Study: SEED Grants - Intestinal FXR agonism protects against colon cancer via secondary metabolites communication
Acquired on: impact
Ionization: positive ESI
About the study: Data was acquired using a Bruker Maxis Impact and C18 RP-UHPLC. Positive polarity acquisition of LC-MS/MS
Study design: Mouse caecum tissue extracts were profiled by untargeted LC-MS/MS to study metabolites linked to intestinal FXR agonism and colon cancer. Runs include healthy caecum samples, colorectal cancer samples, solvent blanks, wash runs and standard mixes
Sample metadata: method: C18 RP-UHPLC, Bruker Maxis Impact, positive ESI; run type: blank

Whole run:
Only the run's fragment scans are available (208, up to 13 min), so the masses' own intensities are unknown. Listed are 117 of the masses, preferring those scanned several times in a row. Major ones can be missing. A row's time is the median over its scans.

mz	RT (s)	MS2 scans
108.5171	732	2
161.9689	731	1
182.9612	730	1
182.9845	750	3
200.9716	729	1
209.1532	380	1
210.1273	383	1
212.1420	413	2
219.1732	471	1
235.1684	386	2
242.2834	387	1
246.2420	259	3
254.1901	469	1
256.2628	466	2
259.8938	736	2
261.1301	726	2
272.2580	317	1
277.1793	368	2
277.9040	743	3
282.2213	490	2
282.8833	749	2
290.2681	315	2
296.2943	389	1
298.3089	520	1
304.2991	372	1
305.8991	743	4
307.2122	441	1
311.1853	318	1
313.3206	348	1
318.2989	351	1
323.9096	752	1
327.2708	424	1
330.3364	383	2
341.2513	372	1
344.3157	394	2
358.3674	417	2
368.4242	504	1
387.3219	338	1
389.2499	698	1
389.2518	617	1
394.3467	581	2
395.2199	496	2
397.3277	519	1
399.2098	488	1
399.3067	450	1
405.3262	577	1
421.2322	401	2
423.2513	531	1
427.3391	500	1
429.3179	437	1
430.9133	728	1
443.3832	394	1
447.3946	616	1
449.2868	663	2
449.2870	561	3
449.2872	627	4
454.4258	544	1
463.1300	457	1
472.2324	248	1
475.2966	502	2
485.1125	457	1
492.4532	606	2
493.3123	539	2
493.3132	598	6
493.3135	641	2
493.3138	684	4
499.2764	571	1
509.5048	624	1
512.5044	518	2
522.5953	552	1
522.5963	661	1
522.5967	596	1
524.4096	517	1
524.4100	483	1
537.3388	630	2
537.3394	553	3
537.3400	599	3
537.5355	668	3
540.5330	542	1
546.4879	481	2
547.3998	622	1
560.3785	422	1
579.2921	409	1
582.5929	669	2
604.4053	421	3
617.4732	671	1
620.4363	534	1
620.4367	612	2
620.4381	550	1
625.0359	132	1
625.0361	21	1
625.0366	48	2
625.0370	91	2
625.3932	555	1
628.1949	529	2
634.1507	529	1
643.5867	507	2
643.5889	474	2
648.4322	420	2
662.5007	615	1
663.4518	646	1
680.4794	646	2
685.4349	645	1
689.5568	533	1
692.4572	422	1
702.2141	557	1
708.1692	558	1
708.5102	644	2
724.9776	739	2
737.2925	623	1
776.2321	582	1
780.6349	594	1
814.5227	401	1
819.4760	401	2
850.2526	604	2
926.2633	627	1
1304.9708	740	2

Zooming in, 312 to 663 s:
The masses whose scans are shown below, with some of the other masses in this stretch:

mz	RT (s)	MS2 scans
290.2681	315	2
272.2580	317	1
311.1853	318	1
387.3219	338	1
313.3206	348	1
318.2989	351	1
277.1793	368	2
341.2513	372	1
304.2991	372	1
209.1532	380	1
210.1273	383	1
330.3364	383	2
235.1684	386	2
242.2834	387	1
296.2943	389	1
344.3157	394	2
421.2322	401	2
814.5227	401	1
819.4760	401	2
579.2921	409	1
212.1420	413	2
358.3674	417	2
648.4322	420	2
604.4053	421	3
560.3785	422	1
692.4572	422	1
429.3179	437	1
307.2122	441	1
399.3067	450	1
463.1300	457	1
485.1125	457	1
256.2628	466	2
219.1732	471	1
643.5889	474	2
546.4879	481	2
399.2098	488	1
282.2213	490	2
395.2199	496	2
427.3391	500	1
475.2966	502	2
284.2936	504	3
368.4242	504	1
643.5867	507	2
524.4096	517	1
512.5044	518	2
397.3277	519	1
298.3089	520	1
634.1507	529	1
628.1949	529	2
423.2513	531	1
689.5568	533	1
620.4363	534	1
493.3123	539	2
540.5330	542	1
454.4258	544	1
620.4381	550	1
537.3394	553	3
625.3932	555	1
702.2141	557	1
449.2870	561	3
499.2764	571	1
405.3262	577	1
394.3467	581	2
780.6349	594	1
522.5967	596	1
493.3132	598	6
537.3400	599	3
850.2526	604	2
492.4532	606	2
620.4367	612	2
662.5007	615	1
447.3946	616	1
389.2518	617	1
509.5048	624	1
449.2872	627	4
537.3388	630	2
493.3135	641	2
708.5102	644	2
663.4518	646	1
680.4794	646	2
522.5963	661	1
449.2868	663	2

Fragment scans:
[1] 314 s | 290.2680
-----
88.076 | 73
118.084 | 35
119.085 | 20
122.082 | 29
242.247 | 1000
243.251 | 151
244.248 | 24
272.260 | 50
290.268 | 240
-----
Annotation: Tentative formulas, best first: C16H36NO3+, score 0.78. If C16H36NO3+: fragments: 242.247 C15H32NO+, 88.076 C4H10NO+.

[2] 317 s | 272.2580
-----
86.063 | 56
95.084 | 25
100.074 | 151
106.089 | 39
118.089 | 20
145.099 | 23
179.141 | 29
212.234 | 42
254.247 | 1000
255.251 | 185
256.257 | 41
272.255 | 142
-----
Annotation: Tentative composition C16H34NO2+. A better scan would help confirm this. Estimated probability 0.69.
Fragment ions:
272.255 = precursor
254.247 = C16H32NO+ loss of H2O

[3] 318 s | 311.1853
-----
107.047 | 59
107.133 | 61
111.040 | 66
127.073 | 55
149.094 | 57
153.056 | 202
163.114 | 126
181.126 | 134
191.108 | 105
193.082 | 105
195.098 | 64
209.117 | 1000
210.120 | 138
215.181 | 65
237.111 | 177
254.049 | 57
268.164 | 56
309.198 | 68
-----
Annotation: Tentative composition C17H27O5+. Estimated probability 0.70.
Possible structures for C17H26O5 [M+H]+ (probability):
COCCCOc1cc(CC(C(=O)O)C(C)C)ccc1OC 14%
not listed 86%
Fragment ions:
237.111 = C13H17O4+ loss of C4H10O
209.117 = C12H17O3+

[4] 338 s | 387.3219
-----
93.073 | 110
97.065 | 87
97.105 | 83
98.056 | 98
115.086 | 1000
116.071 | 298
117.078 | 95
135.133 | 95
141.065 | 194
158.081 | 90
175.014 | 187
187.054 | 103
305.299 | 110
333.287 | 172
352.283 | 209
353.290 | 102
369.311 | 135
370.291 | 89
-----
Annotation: Tentative composition C21H43N2O4+. Estimated probability 0.89. Class: Carboxylic acids and derivatives.
Fragment ions:
369.311 = C21H41N2O3+ loss of H2O
352.283 = C21H38NO3+ loss of H2O + NH3
158.081 = C7H12NO3+
141.065 = C6H9N2O2+
116.071 = C5H10NO2+
115.086 = C5H11N2O+
97.065 = C6H9O+

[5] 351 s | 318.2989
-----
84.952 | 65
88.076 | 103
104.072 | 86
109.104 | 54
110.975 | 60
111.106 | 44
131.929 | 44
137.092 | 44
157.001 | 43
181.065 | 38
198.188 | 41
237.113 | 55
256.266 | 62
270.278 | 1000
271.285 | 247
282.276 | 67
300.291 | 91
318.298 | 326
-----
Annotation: Composition C18H40NO3+; not identified further. Estimated probability 0.94.
Fragment ions:
318.298 = precursor
270.278 = C17H36NO+ loss of CH4O2
88.076 = C4H10NO+

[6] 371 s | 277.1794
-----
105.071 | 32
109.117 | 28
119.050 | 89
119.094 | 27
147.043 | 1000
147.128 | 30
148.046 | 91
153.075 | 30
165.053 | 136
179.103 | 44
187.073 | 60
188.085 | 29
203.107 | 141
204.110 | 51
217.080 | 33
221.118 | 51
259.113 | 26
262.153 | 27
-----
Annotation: C17H25O3+; most likely C17H24O3 as [M+H]+. No structure assigned. A better scan would help confirm this. Estimated probability 0.92.
Possible structures for C17H24O3 [M+H]+ (probability):
3,5-Di-tert-butyl-4-hydroxycinnamic acid, (E)-, CC(C)(C)c1cc(C=CC(=O)O)cc(C(C)(C)C)c1O 43%
butyl 3-(4-butoxyphenyl)prop-2-enoate, CCCCOC(=O)C=Cc1ccc(OCCCC)cc1 5%
not listed 52%
Fragment ions:
221.118 = C13H17O3+ loss of C4H8
203.107 = C13H15O2+ loss of C4H10O
147.043 = C9H7O2+
119.050 = C8H7O+

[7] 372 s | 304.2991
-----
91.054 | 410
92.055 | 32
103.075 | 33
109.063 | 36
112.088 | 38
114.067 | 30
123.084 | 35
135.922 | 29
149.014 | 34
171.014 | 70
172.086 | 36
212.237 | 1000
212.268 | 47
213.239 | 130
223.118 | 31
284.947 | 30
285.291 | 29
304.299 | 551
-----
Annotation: [M]+ of C21H38N; probably Benzododecinium, CCCCCCCCCCCC[N+](C)(C)Cc1ccccc1 or a near isomer. A better scan would help confirm this. Estimated probability 0.90.
Fragment ions:
304.299 = precursor
212.237 = C14H30N+ loss of C7H8
91.054 = C7H7+

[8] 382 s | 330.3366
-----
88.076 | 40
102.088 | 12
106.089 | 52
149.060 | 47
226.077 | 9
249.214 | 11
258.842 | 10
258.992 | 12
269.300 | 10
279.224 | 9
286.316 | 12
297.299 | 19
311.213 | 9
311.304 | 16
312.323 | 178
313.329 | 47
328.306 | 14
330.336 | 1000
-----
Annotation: Composition C20H44NO2+; not identified further.

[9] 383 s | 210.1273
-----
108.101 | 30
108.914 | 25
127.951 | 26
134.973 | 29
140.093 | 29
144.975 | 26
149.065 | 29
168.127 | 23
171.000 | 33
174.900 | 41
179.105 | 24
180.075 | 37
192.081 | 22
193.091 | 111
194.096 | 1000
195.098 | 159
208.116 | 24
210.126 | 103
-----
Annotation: Tentative composition C15H16N+. The call may need more than this one scan. Estimated probability 0.84.
Possible structures for C15H15N [M+H]+ (probability):
9,9-dimethyl-10H-acridine, CC1(C)c2ccccc2Nc2ccccc21 16%
1,1,2-Trimethyl-1H-benzo[e]indole, CC1=Nc2ccc3ccccc3c2C1(C)C 3%
not listed 81%
Fragment ions:
210.126 = precursor
194.096 = C14H12N+ loss of CH4

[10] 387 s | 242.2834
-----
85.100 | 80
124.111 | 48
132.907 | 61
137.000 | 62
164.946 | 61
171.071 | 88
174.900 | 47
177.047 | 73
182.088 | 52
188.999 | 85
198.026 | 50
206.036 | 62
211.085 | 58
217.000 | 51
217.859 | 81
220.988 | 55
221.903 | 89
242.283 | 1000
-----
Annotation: Tentative composition C16H36N+.

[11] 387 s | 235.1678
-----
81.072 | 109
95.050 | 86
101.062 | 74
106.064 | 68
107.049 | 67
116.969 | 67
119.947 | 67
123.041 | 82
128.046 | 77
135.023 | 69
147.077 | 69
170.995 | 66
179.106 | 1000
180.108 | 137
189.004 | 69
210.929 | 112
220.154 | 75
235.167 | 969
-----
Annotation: Losses from the precursor: C4H8 to 179.106.

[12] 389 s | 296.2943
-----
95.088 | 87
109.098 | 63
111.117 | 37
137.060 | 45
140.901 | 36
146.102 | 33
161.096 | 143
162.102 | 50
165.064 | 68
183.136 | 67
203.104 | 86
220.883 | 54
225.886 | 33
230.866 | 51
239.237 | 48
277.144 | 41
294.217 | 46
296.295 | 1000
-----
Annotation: Tentative composition C19H38NO+.

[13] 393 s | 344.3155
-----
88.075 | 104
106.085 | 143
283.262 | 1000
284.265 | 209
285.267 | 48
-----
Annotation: Tentative formulas, best first: C20H42NO3+, score 0.61. If right, neutral C20H41NO3, [M+H]+. If C20H42NO3+: assigned product ions: 283.262 C18H35O2+, 88.075 C4H10NO+.

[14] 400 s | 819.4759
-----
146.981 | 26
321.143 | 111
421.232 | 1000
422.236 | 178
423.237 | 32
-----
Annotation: Composition C36H78NaO14P2+; not identified further. Estimated probability 0.99.
Fragment ions:
321.143 = C12H27NaO6P+

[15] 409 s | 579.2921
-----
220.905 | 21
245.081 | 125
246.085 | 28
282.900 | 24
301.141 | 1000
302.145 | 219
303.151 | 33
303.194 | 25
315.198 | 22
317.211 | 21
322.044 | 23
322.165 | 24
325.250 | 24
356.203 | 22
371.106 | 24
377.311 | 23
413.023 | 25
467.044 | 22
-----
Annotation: Tentative composition C32H44NaO8+. A better scan would help confirm this. Estimated probability 0.78.
Fragment ions:
301.141 = C16H22NaO4+
245.081 = C14H13O4+

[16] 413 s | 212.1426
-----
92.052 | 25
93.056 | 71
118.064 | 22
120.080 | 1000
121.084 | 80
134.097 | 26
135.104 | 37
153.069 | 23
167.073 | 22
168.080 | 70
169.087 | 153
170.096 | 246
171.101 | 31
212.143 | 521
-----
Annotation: Tentatively N-phenyl-4-propan-2-ylaniline, CC(C)c1ccc(Nc2ccccc2)cc1 (C15H17N, [M+H]+). Estimated probability 0.67. Class: Benzene and substituted derivatives.
Possible structures for C15H17N [M+H]+ (probability):
N-phenyl-4-propan-2-ylaniline, CC(C)c1ccc(Nc2ccccc2)cc1 67%
not listed 33%
Fragment ions:
212.143 = precursor
170.096 = C12H12N+ loss of C3H6
168.080 = C12H10N+ loss of C3H8
120.080 = C8H10N+ loss of C7H8

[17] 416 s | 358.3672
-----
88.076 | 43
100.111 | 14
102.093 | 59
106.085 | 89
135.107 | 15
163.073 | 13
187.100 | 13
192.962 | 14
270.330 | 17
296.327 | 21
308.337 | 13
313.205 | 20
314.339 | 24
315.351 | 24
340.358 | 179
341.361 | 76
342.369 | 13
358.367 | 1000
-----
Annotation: Composition C22H48NO2+; not identified further. A better scan would help confirm this.

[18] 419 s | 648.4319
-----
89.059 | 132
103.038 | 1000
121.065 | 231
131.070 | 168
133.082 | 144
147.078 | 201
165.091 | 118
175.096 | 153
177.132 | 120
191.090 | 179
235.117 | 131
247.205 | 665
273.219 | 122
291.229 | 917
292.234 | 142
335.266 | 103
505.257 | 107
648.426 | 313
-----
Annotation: Tentative composition C33H62NO11+. The call may need more than this one scan. Estimated probability 0.71.
Fragment ions:
648.426 = precursor
247.205 = C17H27O+
235.117 = C10H19O6+
175.096 = C8H15O4+
165.091 = C10H13O2+
131.070 = C6H11O3+
121.065 = C8H9O+
103.038 = C4H7O3+

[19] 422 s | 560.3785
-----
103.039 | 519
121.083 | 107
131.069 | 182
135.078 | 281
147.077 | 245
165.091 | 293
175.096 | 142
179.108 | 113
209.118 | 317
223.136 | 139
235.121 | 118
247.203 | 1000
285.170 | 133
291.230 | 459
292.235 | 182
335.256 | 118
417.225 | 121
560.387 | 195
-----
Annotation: Composition C29H54NO9+; not identified further. A better scan would help confirm this.

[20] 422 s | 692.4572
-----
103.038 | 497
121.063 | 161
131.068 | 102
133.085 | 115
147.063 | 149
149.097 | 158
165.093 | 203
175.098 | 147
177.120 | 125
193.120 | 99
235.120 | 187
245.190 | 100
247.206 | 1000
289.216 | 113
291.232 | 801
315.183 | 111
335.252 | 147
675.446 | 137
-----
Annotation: Tentative composition C35H66NO12+. Estimated probability 0.84.
Fragment ions:
315.183 = C19H25NO3+•
291.232 = C19H31O2+
289.216 = C19H29O2+
247.206 = C17H27O+
245.190 = C17H25O+
235.120 = C13H17NO3+•
175.098 = C11H13NO+•
149.097 = C10H13O+
133.085 = C6H13O3+
103.038 = C4H7O3+

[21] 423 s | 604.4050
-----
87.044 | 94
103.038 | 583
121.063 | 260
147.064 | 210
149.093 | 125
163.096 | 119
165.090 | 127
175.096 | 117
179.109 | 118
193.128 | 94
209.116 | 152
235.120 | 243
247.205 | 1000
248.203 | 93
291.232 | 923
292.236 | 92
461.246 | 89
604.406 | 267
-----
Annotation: Composition C31H58NO10+; not identified further. Estimated probability 0.98.
Fragment ions:
604.406 = precursor
291.232 = C19H31O2+
247.205 = C17H27O+
235.120 = C13H17NO3+•
209.116 = C12H17O3+
175.096 = C8H15O4+
165.090 = C10H13O2+
163.096 = C7H15O4+
147.064 = C6H11O4+
103.038 = C4H7O3+
87.044 = C4H7O2+

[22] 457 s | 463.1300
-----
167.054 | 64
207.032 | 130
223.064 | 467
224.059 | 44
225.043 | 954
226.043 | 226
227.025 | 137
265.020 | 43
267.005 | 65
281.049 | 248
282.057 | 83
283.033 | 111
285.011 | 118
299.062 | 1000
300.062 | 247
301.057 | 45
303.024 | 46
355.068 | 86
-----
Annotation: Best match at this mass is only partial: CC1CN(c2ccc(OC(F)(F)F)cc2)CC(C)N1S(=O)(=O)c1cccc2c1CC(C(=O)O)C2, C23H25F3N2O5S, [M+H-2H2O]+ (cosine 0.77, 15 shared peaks).

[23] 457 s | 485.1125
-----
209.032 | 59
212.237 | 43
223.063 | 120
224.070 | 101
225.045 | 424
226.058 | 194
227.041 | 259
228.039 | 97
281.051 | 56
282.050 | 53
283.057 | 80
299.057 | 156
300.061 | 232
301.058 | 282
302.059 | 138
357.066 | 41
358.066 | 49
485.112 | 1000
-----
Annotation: Reads as siloxane background ion. Estimated probability 0.88.

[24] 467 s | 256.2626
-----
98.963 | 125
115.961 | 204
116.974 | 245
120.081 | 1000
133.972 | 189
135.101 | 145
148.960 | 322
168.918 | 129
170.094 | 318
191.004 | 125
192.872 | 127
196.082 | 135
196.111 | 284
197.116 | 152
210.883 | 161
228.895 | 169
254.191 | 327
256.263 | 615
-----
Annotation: Tentative composition C16H34NO+. A better scan would help confirm this. Much of the strong signal is not assigned to this ion.

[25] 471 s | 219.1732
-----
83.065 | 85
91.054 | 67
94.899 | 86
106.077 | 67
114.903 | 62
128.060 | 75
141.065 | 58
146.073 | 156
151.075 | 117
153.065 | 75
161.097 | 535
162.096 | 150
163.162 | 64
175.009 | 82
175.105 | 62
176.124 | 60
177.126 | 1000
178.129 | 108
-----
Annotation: Tentative composition C15H23O+. The call may need more than this one scan. Estimated probability 0.62.
Fragment ions:
177.126 = C12H17O+ loss of C3H6
161.097 = C11H13O+ loss of C4H10
91.054 = C7H7+

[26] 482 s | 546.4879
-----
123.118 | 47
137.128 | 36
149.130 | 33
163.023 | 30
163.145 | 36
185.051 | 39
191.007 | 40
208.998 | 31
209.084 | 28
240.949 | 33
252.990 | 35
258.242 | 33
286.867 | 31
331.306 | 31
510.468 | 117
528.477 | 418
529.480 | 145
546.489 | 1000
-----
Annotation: Composition C35H64NO3+; not identified further. Estimated probability 0.94.
Fragment ions:
546.489 = precursor
528.477 = C35H62NO2+ loss of H2O
510.468 = C35H60NO+ loss of 2 H2O
258.242 = C15H32NO2+

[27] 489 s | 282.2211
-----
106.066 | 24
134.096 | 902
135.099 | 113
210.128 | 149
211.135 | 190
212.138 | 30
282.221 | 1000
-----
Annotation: Tentatively N-phenyl-4-(2,4,4-trimethylpentan-2-yl)aniline, CC(C)(C)CC(C)(C)c1ccc(Nc2ccccc2)cc1 (C20H27N, [M+H]+). Estimated probability 0.58.
Possible structures for C20H27N [M+H]+ (probability):
N-phenyl-4-(2,4,4-trimethylpentan-2-yl)aniline, CC(C)(C)CC(C)(C)c1ccc(Nc2ccccc2)cc1 58%
DBDPA, CC(C)(C)c1ccc(Nc2ccc(C(C)(C)C)cc2)cc1 10%
4-(2-methylheptan-2-yl)-N-phenylaniline, CCCCCC(C)(C)c1ccc(Nc2ccccc2)cc1 6%
not listed 26%
Fragment ions:
282.221 = precursor
211.135 = C15H17N+•
210.128 = C15H16N+ loss of C5H12
134.096 = C9H12N+

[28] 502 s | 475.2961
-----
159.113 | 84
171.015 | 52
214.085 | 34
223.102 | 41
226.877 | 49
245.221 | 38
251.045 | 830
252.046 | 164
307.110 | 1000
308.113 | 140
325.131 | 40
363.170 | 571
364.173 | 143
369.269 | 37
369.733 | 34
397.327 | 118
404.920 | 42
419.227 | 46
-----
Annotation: C28H44O4P+; most likely C28H43O4P as [M+H]+. No structure assigned. Estimated probability 0.86.
Fragment ions:
363.170 = C20H28O4P+
307.110 = C16H20O4P+
251.045 = C12H12O4P+

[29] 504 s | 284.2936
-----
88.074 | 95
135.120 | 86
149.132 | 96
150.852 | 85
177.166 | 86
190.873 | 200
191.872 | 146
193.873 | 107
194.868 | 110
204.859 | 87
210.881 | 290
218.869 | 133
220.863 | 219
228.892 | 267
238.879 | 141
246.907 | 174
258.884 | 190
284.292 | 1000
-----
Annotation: No annotation.

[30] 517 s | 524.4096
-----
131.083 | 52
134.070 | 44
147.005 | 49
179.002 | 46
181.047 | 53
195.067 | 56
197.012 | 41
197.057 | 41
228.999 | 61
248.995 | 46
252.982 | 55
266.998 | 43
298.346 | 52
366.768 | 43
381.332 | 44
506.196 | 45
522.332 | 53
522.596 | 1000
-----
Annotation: Tentative composition C27H59NO6P+. A better scan would help confirm this. Much of the strong signal is not assigned to this ion.

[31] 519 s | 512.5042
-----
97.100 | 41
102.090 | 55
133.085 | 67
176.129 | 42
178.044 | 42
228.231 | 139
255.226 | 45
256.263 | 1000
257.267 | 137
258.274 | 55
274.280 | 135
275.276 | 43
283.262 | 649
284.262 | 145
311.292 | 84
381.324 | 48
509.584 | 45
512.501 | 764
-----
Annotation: Composition C32H66NO3+; not identified further. A better scan would help confirm this. Estimated probability 0.94.
Fragment ions:
512.501 = precursor
283.262 = C18H35O2+
256.263 = C16H34NO+
228.231 = C14H30NO+
102.090 = C5H12NO+
97.100 = C7H13+

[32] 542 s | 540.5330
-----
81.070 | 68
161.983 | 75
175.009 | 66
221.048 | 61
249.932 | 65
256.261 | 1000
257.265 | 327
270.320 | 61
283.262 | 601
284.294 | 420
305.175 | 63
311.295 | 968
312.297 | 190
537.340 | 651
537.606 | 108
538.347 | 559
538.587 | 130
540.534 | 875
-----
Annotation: Composition C34H70NO3+; not identified further. A better scan would help confirm this.

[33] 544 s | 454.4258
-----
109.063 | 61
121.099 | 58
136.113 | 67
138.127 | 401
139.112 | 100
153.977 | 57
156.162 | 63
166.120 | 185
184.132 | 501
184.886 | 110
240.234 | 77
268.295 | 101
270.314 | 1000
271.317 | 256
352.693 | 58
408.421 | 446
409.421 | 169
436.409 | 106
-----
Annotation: Losses from the precursor: CH2O2 to 408.421. Small ions: 139.112 C9H15O+, 138.127 C9H16N+.

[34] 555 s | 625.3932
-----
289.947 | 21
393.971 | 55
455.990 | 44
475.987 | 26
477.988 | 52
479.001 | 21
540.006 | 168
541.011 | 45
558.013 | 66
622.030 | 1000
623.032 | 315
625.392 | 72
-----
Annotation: Tentative composition C34H57O10+. The call may need more than this one scan. Much of the strong signal is not assigned to this ion.

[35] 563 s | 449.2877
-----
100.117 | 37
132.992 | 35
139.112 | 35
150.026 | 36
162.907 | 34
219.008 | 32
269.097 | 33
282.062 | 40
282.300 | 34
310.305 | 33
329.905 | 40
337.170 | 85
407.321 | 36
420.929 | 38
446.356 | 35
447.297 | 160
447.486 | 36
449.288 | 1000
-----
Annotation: Small ions: 139.112 C9H15O+.

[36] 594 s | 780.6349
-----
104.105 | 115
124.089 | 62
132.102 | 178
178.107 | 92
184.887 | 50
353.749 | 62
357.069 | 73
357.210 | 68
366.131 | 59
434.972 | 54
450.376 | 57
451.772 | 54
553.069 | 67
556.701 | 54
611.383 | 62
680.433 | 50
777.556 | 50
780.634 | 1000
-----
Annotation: Tentative composition C46H86NO8+.

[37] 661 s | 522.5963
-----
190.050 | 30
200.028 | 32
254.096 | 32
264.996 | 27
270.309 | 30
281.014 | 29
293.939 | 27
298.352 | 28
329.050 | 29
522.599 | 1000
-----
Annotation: Tentative composition C36H76N+.

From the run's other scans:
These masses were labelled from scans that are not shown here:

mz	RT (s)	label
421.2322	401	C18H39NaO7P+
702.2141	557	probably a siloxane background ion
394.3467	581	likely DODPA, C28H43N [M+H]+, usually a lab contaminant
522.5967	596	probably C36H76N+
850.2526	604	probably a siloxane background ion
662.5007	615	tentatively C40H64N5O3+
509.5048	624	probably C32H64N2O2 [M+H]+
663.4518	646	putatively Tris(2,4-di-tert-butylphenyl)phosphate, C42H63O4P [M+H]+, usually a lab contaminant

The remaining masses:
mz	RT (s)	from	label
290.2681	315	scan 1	not assigned
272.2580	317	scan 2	tentatively C16H34NO2+
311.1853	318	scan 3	tentatively C17H27O5+
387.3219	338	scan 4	tentatively C21H43N2O4+
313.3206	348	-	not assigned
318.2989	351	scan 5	C18H40NO3+
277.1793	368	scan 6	probably C17H24O3 [M+H]+
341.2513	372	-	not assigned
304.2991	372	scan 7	likely Benzododecinium or an isomer, C21H38N [M]+, usually a lab contaminant
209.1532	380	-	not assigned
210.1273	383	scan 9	tentatively C15H16N+
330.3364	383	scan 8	probably C20H44NO2+
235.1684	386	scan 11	not assigned
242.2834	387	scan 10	tentatively C16H36N+
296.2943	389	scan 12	tentatively C19H38NO+
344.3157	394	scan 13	not assigned
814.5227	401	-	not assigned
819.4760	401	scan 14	C36H78NaO14P2+
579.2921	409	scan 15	tentatively C32H44NaO8+
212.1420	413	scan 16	tentatively N-phenyl-4-propan-2-ylaniline, C15H17N [M+H]+, usually a lab contaminant
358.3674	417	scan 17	probably C22H48NO2+
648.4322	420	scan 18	tentatively C33H62NO11+
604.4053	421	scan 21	C31H58NO10+
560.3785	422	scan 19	probably C29H54NO9+
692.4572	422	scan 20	tentatively C35H66NO12+
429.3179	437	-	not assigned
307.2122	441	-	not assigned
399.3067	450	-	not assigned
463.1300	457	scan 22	not assigned
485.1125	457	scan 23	probably a siloxane background ion
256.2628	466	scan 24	tentatively C16H34NO+ (the spectrum may be mixed)
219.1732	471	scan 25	tentatively C15H23O+
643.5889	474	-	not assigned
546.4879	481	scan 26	C35H64NO3+
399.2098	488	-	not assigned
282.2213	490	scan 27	tentatively N-phenyl-4-(2,4,4-trimethylpentan-2-yl)aniline, C20H27N [M+H]+, usually a lab contaminant
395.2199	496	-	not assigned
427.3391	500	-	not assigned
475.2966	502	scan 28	probably C28H43O4P [M+H]+
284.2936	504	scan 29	not assigned
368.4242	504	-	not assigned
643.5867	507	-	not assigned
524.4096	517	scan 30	tentatively C27H59NO6P+ (the spectrum may be mixed)
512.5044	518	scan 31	probably C32H66NO3+
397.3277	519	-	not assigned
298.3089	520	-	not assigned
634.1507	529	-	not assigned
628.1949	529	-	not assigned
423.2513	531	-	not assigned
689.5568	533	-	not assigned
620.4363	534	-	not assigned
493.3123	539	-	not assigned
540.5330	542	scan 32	probably C34H70NO3+
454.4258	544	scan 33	not assigned
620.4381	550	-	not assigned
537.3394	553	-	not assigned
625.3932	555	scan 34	tentatively C34H57O10+ (the spectrum may be mixed)
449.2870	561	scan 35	not assigned
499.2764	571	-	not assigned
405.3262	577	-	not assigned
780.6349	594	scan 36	tentatively C46H86NO8+
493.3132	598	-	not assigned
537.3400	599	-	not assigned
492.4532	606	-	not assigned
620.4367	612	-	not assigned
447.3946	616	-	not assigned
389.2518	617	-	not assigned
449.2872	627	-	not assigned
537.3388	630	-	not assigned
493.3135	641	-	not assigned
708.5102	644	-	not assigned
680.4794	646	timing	probably [M+NH4]+ of the molecule that gives 663.4518 (putatively Tris(2,4-di-tert-butylphenyl)phosphate), usually a lab contaminant
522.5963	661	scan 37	tentatively C36H76N+
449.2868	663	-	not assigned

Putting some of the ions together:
- At 646 s, 2 masses probably come from one molecule, putatively Tris(2,4-di-tert-butylphenyl)phosphate (C42H63O4P), usually a lab contaminant: 663.4518 [M+H]+ and 680.4794 [M+NH4]+.